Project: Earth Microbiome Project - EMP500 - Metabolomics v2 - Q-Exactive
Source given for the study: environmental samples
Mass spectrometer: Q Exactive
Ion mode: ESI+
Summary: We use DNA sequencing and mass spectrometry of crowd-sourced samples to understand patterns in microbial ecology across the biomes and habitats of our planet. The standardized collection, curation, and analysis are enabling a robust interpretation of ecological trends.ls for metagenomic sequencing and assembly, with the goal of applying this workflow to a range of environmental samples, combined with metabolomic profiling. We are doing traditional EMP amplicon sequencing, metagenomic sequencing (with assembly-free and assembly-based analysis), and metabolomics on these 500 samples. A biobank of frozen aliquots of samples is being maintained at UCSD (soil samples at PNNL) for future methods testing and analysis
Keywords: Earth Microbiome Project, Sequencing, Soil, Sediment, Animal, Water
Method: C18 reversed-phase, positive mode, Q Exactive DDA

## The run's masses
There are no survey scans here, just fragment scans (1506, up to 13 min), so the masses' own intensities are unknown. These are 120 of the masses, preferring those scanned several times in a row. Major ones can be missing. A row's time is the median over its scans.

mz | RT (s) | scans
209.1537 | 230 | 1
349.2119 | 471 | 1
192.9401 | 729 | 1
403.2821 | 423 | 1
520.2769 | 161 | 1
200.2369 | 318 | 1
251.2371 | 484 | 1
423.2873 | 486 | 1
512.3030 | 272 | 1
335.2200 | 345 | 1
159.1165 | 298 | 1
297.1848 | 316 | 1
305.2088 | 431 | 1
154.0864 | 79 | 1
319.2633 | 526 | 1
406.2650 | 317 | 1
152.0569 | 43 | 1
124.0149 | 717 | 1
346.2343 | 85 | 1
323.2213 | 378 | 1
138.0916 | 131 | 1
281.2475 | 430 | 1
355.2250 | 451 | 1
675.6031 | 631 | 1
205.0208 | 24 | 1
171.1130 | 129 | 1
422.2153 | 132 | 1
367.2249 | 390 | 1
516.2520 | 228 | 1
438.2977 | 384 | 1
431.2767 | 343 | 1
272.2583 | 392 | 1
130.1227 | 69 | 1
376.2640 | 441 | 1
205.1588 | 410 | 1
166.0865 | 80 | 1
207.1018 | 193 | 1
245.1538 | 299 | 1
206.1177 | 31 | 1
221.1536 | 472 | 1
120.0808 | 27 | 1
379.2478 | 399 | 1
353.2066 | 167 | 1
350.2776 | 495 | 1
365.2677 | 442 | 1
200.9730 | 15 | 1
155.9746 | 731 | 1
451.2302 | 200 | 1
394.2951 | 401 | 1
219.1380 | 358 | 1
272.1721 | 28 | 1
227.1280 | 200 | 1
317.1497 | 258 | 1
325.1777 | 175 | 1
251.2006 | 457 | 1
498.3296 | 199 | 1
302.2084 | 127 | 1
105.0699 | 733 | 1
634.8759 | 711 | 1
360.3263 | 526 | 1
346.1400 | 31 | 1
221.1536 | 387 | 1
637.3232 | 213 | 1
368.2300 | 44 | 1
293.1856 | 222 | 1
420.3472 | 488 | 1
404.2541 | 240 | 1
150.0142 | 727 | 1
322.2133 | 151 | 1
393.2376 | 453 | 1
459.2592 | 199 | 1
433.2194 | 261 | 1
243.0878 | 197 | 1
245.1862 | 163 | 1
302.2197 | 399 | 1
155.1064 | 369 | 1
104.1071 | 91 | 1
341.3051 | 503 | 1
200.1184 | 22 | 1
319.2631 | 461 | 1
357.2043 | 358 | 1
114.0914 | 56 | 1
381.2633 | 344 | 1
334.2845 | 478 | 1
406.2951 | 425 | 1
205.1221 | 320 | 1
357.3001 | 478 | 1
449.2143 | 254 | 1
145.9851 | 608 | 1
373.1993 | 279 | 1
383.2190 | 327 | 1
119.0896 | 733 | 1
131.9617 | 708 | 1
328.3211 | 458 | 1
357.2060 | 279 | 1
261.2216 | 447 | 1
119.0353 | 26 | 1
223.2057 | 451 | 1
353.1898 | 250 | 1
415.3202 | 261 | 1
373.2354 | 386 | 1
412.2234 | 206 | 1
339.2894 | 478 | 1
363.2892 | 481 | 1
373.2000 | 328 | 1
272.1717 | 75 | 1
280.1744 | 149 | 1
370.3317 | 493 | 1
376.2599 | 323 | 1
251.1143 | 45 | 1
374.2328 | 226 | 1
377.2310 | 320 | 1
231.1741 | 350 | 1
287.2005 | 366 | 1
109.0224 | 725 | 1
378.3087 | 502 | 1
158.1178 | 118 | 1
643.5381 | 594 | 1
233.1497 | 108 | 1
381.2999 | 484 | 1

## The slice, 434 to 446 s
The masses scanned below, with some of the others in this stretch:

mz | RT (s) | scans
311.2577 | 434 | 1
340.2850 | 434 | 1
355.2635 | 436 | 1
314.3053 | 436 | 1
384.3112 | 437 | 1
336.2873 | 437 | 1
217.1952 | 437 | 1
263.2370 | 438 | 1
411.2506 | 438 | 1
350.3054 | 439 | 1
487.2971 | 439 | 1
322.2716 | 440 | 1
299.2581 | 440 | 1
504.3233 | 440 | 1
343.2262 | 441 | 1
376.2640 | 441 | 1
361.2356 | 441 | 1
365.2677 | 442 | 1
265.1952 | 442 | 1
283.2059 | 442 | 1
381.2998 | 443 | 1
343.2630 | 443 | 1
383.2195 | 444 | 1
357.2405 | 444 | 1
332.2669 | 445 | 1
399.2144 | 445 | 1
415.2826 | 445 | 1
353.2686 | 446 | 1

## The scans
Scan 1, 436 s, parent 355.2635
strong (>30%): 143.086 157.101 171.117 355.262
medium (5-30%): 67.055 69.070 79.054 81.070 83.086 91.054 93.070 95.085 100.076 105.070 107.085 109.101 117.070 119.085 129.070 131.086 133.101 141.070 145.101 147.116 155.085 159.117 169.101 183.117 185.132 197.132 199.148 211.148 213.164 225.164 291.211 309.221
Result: Likely formula C24H36O3 ([M+H-H2O]+, ion C24H35O2+). Class: Fatty Acyls.
Fragment ions:
  67.055 C5H7+
  69.070 C5H9+
  79.054 C6H7+
  81.070 C6H9+
  83.086 C6H11+
  91.054 C7H7+
  93.070 C7H9+
  95.085 C7H11+
  105.070 C8H9+
  107.085 C8H11+
  109.101 C8H13+
  117.070 C9H9+
  119.085 C9H11+
  129.070 C10H9+
  131.086 C10H11+
  141.070 C11H9+
  143.086 C11H11+
  145.101 C11H13+
  147.116 C11H15+
  155.085 C12H11+
  157.101 C12H13+ (C12H22O2 lost)
  159.117 C12H15+ (C12H20O2 lost)
  169.101 C13H13+ (C11H22O2 lost)
  171.117 C13H15+ (C11H20O2 lost)
  183.117 C14H15+ (C10H20O2 lost)
  185.132 C14H17+ (C10H18O2 lost)
  197.132 C15H17+ (C9H18O2 lost)
  199.148 C15H19+ (C9H16O2 lost)
  211.148 C16H19+ (C8H16O2 lost)
  213.164 C16H21+ (C8H14O2 lost)
  225.164 C17H21+ (C7H14O2 lost)
  291.211 C22H27+
  309.221 C22H29O+ (C2H6O lost)
  355.262 precursor

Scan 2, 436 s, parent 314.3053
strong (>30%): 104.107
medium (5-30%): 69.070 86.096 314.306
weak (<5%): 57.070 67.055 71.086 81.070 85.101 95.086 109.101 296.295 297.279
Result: Likely formula C19H39NO2 ([M+H]+, ion C19H40NO2+).
Fragment ions:
  69.070 C5H9+
  86.096 C5H12N+
  104.107 C5H14NO+
  314.306 precursor
Structure candidates for C19H39NO2 [M+H]+, most likely first:
  N-[(2R)-1-hydroxy-3-methylbutan-2-yl]tetradecanamide, CCCCCCCCCCCCCC(=O)NC(CO)C(C)C: 0.16
  none of these: 0.84

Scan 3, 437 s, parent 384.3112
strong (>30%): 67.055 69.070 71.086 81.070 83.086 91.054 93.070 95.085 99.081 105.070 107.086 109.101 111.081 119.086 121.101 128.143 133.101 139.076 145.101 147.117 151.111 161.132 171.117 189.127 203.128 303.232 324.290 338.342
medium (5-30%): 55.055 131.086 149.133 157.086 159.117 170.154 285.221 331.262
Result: Ion formula probably C22H42NO4+.
Fragment ions:
  55.055 C4H7+
  67.055 C5H7+
  69.070 C5H9+
  71.086 C5H11+
  81.070 C6H9+
  83.086 C6H11+
  91.054 C7H7+
  93.070 C7H9+
  95.085 C7H11+
  99.081 C6H11O+
  105.070 C8H9+
  107.086 C8H11+
  109.101 C8H13+
  111.081 C7H11O+
  119.086 C9H11+
  131.086 C10H11+
  139.076 C8H11O2+
  145.101 C11H13+
  147.117 C11H15+
  149.133 C11H17+
  151.111 C10H15O+
  157.086 C8H13O3+
  159.117 C12H15+
  161.132 C12H17+
  170.154 C10H20NO+
  171.117 C13H15+
  189.127 C13H17O+
  203.128 C10H19O4+ (C12H23N lost)
  285.221 C20H29O+
  303.232 C20H31O2+
  324.290 C20H38NO2+ (C2H4O2 lost)
  331.262 C22H35O2+ (2 H2O + NH3 lost)

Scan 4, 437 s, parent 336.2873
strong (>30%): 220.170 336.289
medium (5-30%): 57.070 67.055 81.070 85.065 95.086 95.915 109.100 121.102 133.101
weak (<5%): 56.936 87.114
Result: Appears at about the same time as scan 2, and together they fit one molecule, C19H39NO2, as [M+H]+ there and [M+Na]+ here. Without that clue: By mass alone: 95.086 C7H11+, 85.065 C5H9O+, 81.070 C6H9+, 67.055 C5H7+, 57.070 C4H9+.

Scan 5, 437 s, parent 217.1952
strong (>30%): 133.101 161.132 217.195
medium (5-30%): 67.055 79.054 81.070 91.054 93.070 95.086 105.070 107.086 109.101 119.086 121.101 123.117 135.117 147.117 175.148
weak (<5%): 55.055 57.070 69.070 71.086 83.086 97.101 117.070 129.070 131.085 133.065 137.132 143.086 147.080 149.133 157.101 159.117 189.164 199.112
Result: The ion is C16H25+.
Fragment ions:
  55.055 C4H7+ (C12H18 lost)
  57.070 C4H9+ (C12H16 lost)
  67.055 C5H7+ (C11H18 lost)
  69.070 C5H9+ (C11H16 lost)
  71.086 C5H11+ (C11H14 lost)
  79.054 C6H7+ (C10H18 lost)
  81.070 C6H9+ (C10H16 lost)
  83.086 C6H11+ (C10H14 lost)
  91.054 C7H7+ (C9H18 lost)
  93.070 C7H9+ (C9H16 lost)
  95.086 C7H11+ (C9H14 lost)
  97.101 C7H13+ (C9H12 lost)
  105.070 C8H9+ (C8H16 lost)
  107.086 C8H11+ (C8H14 lost)
  109.101 C8H13+ (C8H12 lost)
  117.070 C9H9+ (C7H16 lost)
  119.086 C9H11+ (C7H14 lost)
  123.117 C9H15+ (C7H10 lost)
  131.085 C10H11+ (C6H14 lost)
  135.117 C10H15+ (C6H10 lost)
  137.132 C10H17+ (C6H8 lost)
  147.117 C11H15+ (C5H10 lost)
  149.133 C11H17+ (C5H8 lost)
  159.117 C12H15+ (C4H10 lost)
  161.132 C12H17+ (C4H8 lost)
  175.148 C13H19+ (C3H6 lost)
  189.164 C14H21+ (C2H4 lost)
  217.195 precursor

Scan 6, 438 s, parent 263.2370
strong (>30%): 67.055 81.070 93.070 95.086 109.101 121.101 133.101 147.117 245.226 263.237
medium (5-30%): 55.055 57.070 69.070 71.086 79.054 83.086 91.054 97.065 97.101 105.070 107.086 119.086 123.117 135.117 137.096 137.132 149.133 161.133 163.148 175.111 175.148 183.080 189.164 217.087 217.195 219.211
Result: The ion is C18H31O+. Class: Fatty Acyls.
Fragment ions:
  55.055 C4H7+
  57.070 C4H9+
  67.055 C5H7+ (C13H24O lost)
  69.070 C5H9+ (C13H22O lost)
  71.086 C5H11+ (C13H20O lost)
  79.054 C6H7+ (C12H24O lost)
  81.070 C6H9+ (C12H22O lost)
  83.086 C6H11+ (C12H20O lost)
  91.054 C7H7+ (C11H24O lost)
  93.070 C7H9+ (C11H22O lost)
  95.086 C7H11+ (C11H20O lost)
  97.065 C6H9O+ (C12H22 lost)
  97.101 C7H13+ (C11H18O lost)
  105.070 C8H9+ (C10H22O lost)
  107.086 C8H11+ (C10H20O lost)
  109.101 C8H13+ (C10H18O lost)
  119.086 C9H11+ (C9H20O lost)
  123.117 C9H15+ (C9H16O lost)
  135.117 C10H15+ (C8H16O lost)
  137.096 C9H13O+ (C9H18 lost)
  137.132 C10H17+ (C8H14O lost)
  147.117 C11H15+ (C7H16O lost)
  149.133 C11H17+ (C7H14O lost)
  161.133 C12H17+ (C6H14O lost)
  163.148 C12H19+ (C6H12O lost)
  175.148 C13H19+ (C5H12O lost)
  189.164 C14H21+ (C4H10O lost)
  217.195 C16H25+ (C2H6O lost)
  219.211 C16H27+ (C2H4O lost)
  245.226 C18H29+ (H2O lost)
  263.237 precursor

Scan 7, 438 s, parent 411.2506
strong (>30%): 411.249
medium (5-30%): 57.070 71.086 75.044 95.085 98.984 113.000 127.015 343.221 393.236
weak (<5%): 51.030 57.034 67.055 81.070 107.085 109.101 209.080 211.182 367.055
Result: Ion formula probably C19H40O7P+.
Fragment ions:
  57.034 C3H5O+
  57.070 C4H9+
  67.055 C5H7+
  71.086 C5H11+
  75.044 C3H7O2+
  81.070 C6H9+
  95.085 C7H11+
  98.984 H4O4P+
  107.085 C8H11+
  109.101 C8H13+
  113.000 CH6O4P+
  127.015 C2H8O4P+
  411.249 precursor

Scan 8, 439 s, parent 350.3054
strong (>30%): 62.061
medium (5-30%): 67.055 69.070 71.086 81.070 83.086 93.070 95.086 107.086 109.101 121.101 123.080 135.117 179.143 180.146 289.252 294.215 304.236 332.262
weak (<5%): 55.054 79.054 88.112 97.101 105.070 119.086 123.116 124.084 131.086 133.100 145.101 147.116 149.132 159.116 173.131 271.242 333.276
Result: [M+H]+ of NAE 20:3, C22H39NO2 (rule-based lipid annotation).
Fragment ions:
  62.061 C2H8NO+
  67.055 C5H7+
  69.070 C5H9+
  71.086 C5H11+
  79.054 C6H7+
  81.070 C6H9+
  83.086 C6H11+
  93.070 C7H9+
  95.086 C7H11+
  105.070 C8H9+
  107.086 C8H11+
  109.101 C8H13+
  123.080 C8H11O+
  131.086 C10H11+
  135.117 C10H15+
  145.101 C11H13+
  179.143 C12H19O+ (C10H21NO lost)
  289.252 C20H33O+ (C2H7NO lost)

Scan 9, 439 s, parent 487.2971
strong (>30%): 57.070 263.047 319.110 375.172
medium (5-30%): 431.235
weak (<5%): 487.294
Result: [M+H]+ of C29H43O4P; best candidate, uncertain: CC(C)(C)c1cc2c(c(C(C)(C)C)c1)OP(=O)(O)Oc1c(cc(C(C)(C)C)cc1C(C)(C)C)C2. Class: Organic phosphoric acids and derivatives.
Fragment ions:
  57.070 C4H9+
  263.047 C13H12O4P+
  319.110 C17H20O4P+ (C12H24 lost)
  375.172 C21H28O4P+ (C8H16 lost)
  431.235 C25H36O4P+ (C4H8 lost)
  487.294 precursor
Structure candidates for C29H43O4P [M+H]+, most likely first:
  CC(C)(C)c1cc2c(c(C(C)(C)C)c1)OP(=O)(O)Oc1c(cc(C(C)(C)C)cc1C(C)(C)C)C2: 0.54
  CC(C)(C)c1ccc2c(C(C)(C)C)c1Cc1c(C(C)(C)C)ccc(c1C(C)(C)C)OP(=O)(O)O2: 0.04
  COP1(=O)Oc2c(cc(C(C)(C)C)cc2C(C)(C)C)-c2cc(C(C)(C)C)cc(C(C)(C)C)c2O1: 0.04
  CC(C)(C)c1cc2c(c(C(C)(C)C)c1)Cc1c(cc(C(C)(C)C)cc1C(C)(C)C)OP(=O)(O)O2: 0.04
  none of these: 0.34

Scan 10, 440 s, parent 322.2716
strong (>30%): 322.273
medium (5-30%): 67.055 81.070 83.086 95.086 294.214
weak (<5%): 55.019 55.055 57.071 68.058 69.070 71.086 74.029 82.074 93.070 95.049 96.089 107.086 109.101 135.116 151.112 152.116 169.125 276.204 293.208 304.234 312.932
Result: The ion is C18H37NNaO2+. Class: Organonitrogen compounds. Another ion of the same compound would help confirm this.
Fragment ions:
  55.019 C3H3O+
  55.055 C4H7+
  57.071 C4H9+
  67.055 C5H7+
  69.070 C5H9+
  71.086 C5H11+
  81.070 C6H9+
  83.086 C6H11+
  93.070 C7H9+
  95.049 C6H7O+
  95.086 C7H11+
  107.086 C8H11+
  109.101 C8H13+
  135.116 C10H15+
  151.112 C10H15O+
  322.273 precursor

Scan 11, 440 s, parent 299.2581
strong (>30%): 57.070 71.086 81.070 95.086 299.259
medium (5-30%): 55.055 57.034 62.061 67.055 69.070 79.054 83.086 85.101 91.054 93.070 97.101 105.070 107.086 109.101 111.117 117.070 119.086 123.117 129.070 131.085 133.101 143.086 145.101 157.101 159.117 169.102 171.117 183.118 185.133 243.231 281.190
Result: Probably MG 15:0, C18H36O4, as [M+H-H2O]+.
Fragment ions:
  55.055 C4H7+
  57.034 C3H5O+
  57.070 C4H9+
  67.055 C5H7+
  69.070 C5H9+
  71.086 C5H11+
  79.054 C6H7+
  81.070 C6H9+
  83.086 C6H11+
  85.101 C6H13+
  91.054 C7H7+
  93.070 C7H9+
  95.086 C7H11+
  97.101 C7H13+
  105.070 C8H9+
  107.086 C8H11+
  109.101 C8H13+ (C10H22O3 lost)
  111.117 C8H15+ (C10H20O3 lost)
  117.070 C9H9+
  119.086 C9H11+
  123.117 C9H15+ (C9H20O3 lost)
  131.085 C10H11+
  145.101 C11H13+
  159.117 C12H15+
  243.231 C15H31O2+ (C3H4O lost)
  299.259 precursor

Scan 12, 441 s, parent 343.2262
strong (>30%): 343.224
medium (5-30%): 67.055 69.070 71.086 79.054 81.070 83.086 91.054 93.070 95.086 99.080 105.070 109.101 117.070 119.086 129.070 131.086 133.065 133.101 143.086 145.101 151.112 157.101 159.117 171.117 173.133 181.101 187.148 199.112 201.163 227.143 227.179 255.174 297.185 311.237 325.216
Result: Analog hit: FA 20:5;O | [M+H-H2O]+ | delta +42.0106 | +C2H2O. (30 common, 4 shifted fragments) Ion formula C22H31O3+. The link is tentative.
Fragment ions:
  67.055 C5H7+
  69.070 C5H9+
  79.054 C6H7+
  81.070 C6H9+
  83.086 C6H11+
  91.054 C7H7+
  93.070 C7H9+
  95.086 C7H11+
  105.070 C8H9+
  109.101 C8H13+
  117.070 C9H9+
  119.086 C9H11+
  129.070 C10H9+
  131.086 C10H11+
  133.065 C9H9O+
  143.086 C11H11+
  145.101 C11H13+ (C11H18O3 lost)
  151.112 C10H15O+ (C12H16O2 lost)
  157.101 C12H13+ (C10H18O3 lost)
  159.117 C12H15+ (C10H16O3 lost)
  171.117 C13H15+ (C9H16O3 lost)
  173.133 C13H17+ (C9H14O3 lost)
  181.101 C14H13+ (C8H18O3 lost)
  187.148 C14H19+ (C8H12O3 lost)
  199.112 C14H15O+ (C8H16O2 lost)
  201.163 C15H21+ (C7H10O3 lost)
  227.143 C16H19O+ (C6H12O2 lost)
  255.174 C18H23O+ (C4H8O2 lost)
  297.185 C20H25O2+ (C2H6O lost)
  325.216 C22H29O2+ (H2O lost)
  343.224 precursor

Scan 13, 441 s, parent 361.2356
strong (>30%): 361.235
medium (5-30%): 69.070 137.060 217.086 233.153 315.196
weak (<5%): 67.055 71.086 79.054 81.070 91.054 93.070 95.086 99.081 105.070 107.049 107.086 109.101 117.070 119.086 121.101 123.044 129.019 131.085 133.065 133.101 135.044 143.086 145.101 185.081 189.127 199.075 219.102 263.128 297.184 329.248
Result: Ion formula probably C20H34NaO4+. This scan alone may not settle the call.
Fragment ions:
  67.055 C5H7+
  69.070 C5H9+
  71.086 C5H11+
  79.054 C6H7+
  81.070 C6H9+
  91.054 C7H7+
  93.070 C7H9+
  95.086 C7H11+
  99.081 C6H11O+
  105.070 C8H9+
  107.049 C7H7O+
  107.086 C8H11+
  109.101 C8H13+
  117.070 C9H9+
  119.086 C9H11+
  123.044 C7H7O2+
  129.019 C5H5O4+
  131.085 C10H11+
  133.065 C9H9O+
  135.044 C8H7O2+
  137.060 C8H9O2+
  143.086 C11H11+
  145.101 C11H13+
  185.081 C9H13O4+ (C11H21Na lost)
  189.127 C13H17O+
  233.153 C15H21O2+
  361.235 precursor

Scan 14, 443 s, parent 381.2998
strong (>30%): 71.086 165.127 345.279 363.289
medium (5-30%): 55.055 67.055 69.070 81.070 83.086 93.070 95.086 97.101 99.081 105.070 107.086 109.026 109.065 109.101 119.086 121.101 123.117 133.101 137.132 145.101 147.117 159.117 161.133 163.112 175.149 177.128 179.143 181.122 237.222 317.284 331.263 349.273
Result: The ion is C23H41O4+.
Fragment ions:
  55.055 C4H7+
  67.055 C5H7+
  69.070 C5H9+
  71.086 C5H11+
  81.070 C6H9+
  83.086 C6H11+
  93.070 C7H9+
  95.086 C7H11+
  97.101 C7H13+
  99.081 C6H11O+
  105.070 C8H9+
  107.086 C8H11+
  109.065 C7H9O+
  109.101 C8H13+
  119.086 C9H11+
  123.117 C9H15+
  137.132 C10H17+
  145.101 C11H13+
  147.117 C11H15+
  159.117 C12H15+
  161.133 C12H17+
  163.112 C11H15O+
  165.127 C11H17O+
  175.149 C13H19+
  177.128 C12H17O+
  179.143 C12H19O+
  181.122 C11H17O2+
  237.222 C16H29O+ (C7H12O3 lost)
  317.284 C22H37O+ (CH2O2 + H2O lost)
  331.263 C22H35O2+
  345.279 C23H37O2+ (2 H2O lost)
  349.273 C22H37O3+ (CH4O lost)
  363.289 C23H39O3+ (H2O lost)

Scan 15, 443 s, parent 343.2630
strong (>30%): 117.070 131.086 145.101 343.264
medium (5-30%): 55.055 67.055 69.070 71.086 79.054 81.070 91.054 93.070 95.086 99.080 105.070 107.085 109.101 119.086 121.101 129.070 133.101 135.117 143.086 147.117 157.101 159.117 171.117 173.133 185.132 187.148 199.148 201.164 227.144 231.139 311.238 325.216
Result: The ion is C23H35O2+.
Fragment ions:
  55.055 C4H7+
  67.055 C5H7+
  69.070 C5H9+
  71.086 C5H11+
  79.054 C6H7+
  81.070 C6H9+
  91.054 C7H7+
  93.070 C7H9+
  95.086 C7H11+
  99.080 C6H11O+
  105.070 C8H9+
  107.085 C8H11+
  109.101 C8H13+
  117.070 C9H9+
  119.086 C9H11+
  129.070 C10H9+
  131.086 C10H11+
  135.117 C10H15+
  143.086 C11H11+
  145.101 C11H13+ (C12H22O2 lost)
  147.117 C11H15+ (C12H20O2 lost)
  157.101 C12H13+ (C11H22O2 lost)
  159.117 C12H15+ (C11H20O2 lost)
  171.117 C13H15+ (C10H20O2 lost)
  173.133 C13H17+ (C10H18O2 lost)
  185.132 C14H17+ (C9H18O2 lost)
  187.148 C14H19+ (C9H16O2 lost)
  199.148 C15H19+ (C8H16O2 lost)
  201.164 C15H21+ (C8H14O2 lost)
  227.144 C16H19O+ (C7H16O lost)
  231.139 C15H19O2+ (C8H16 lost)
  311.238 C22H31O+ (CH4O lost)
  343.264 precursor

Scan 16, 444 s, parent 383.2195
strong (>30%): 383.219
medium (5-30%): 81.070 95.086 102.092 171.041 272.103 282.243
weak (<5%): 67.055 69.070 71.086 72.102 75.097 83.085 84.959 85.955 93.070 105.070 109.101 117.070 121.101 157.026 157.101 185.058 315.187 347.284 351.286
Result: Ion formula probably C22H32NaO4+.
Fragment ions:
  67.055 C5H7+
  69.070 C5H9+
  71.086 C5H11+
  81.070 C6H9+
  83.085 C6H11+
  93.070 C7H9+
  95.086 C7H11+
  105.070 C8H9+
  109.101 C8H13+
  117.070 C9H9+
  157.026 C8H6NaO2+
  157.101 C12H13+
  171.041 C9H8NaO2+
  185.058 C10H10NaO2+ (C12H22O2 lost)
  272.103 C14H17NaO4+•
  383.219 precursor

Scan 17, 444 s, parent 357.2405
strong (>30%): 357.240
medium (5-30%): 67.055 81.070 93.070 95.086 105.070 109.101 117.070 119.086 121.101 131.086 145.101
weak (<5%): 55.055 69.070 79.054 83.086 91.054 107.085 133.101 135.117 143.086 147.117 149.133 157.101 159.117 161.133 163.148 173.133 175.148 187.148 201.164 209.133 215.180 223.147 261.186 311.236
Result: Ion formula probably C21H34NaO3+. This scan alone may not settle the call.
Fragment ions:
  55.055 C4H7+
  67.055 C5H7+
  69.070 C5H9+
  79.054 C6H7+
  81.070 C6H9+
  83.086 C6H11+
  91.054 C7H7+
  93.070 C7H9+
  95.086 C7H11+
  105.070 C8H9+
  107.085 C8H11+
  109.101 C8H13+
  117.070 C9H9+
  119.086 C9H11+
  131.086 C10H11+
  135.117 C10H15+
  143.086 C11H11+
  145.101 C11H13+
  147.117 C11H15+
  149.133 C11H17+
  157.101 C12H13+
  159.117 C12H15+ (C9H19NaO3 lost)
  161.133 C12H17+ (C9H17NaO3 lost)
  163.148 C12H19+ (C9H15NaO3 lost)
  173.133 C13H17+ (C8H17NaO3 lost)
  175.148 C13H19+ (C8H15NaO3 lost)
  187.148 C14H19+ (C7H15NaO3 lost)
  201.164 C15H21+ (C6H13NaO3 lost)
  215.180 C16H23+ (C5H11NaO3 lost)
  261.186 C17H25O2+ (C4H9NaO lost)
  311.236 C20H32NaO+ (CH2O2 lost)
  357.240 precursor

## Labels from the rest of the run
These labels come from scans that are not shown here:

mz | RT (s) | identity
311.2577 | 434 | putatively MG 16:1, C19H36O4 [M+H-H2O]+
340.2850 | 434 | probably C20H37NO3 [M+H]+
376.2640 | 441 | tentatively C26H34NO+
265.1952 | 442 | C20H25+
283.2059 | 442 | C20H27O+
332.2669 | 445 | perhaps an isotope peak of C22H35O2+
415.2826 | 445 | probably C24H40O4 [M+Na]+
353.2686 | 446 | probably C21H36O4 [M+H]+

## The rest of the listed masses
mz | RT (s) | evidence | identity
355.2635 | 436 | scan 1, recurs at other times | probably C24H36O3 [M+H-H2O]+ (perhaps background, or a peak's tail)
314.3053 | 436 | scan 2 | probably C19H39NO2 [M+H]+
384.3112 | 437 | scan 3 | tentatively C22H42NO4+
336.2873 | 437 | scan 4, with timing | probably [M+Na]+ of the molecule that gives 314.3053 (C19H39NO2)
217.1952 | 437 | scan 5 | C16H25+
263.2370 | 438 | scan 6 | C18H31O+
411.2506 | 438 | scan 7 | tentatively C19H40O7P+
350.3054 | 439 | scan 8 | NAE 20:3, C22H39NO2 [M+H]+
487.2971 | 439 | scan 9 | tentatively CC(C)(C)c1cc2c(c(C(C)(C)C)c1)OP(=O)(O)Oc1c(cc(C(C)(C)C)cc1C(C)(C)C)C2, C29H43O4P [M+H]+, usually a lab contaminant
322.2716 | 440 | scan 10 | probably C18H37NNaO2+
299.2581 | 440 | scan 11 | likely MG 15:0, C18H36O4 [M+H-H2O]+
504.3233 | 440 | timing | probably [M+NH4]+ of the molecule that gives 487.2971 (C29H43O4P), usually a lab contaminant
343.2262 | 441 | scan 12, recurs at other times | C22H31O3+ (perhaps background, or a peak's tail)
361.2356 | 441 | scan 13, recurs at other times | tentatively C20H34NaO4+ (perhaps background, or a peak's tail)
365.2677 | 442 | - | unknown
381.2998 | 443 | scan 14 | C23H41O4+
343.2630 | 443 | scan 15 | C23H35O2+
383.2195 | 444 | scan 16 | tentatively C22H32NaO4+
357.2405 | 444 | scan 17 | tentatively C21H34NaO3+
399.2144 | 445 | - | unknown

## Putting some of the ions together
- At 436 s, 2 masses probably come from one molecule, C19H39NO2: 314.3053 [M+H]+ and 336.2873 [M+Na]+.
- At 439 s, 2 masses probably come from one molecule, tentatively CC(C)(C)c1cc2c(c(C(C)(C)C)c1)OP(=O)(O)Oc1c(cc(C(C)(C)C)cc1C(C)(C)C)C2 (C29H43O4P), usually a lab contaminant: 487.2971 [M+H]+ and 504.3233 [M+NH4]+.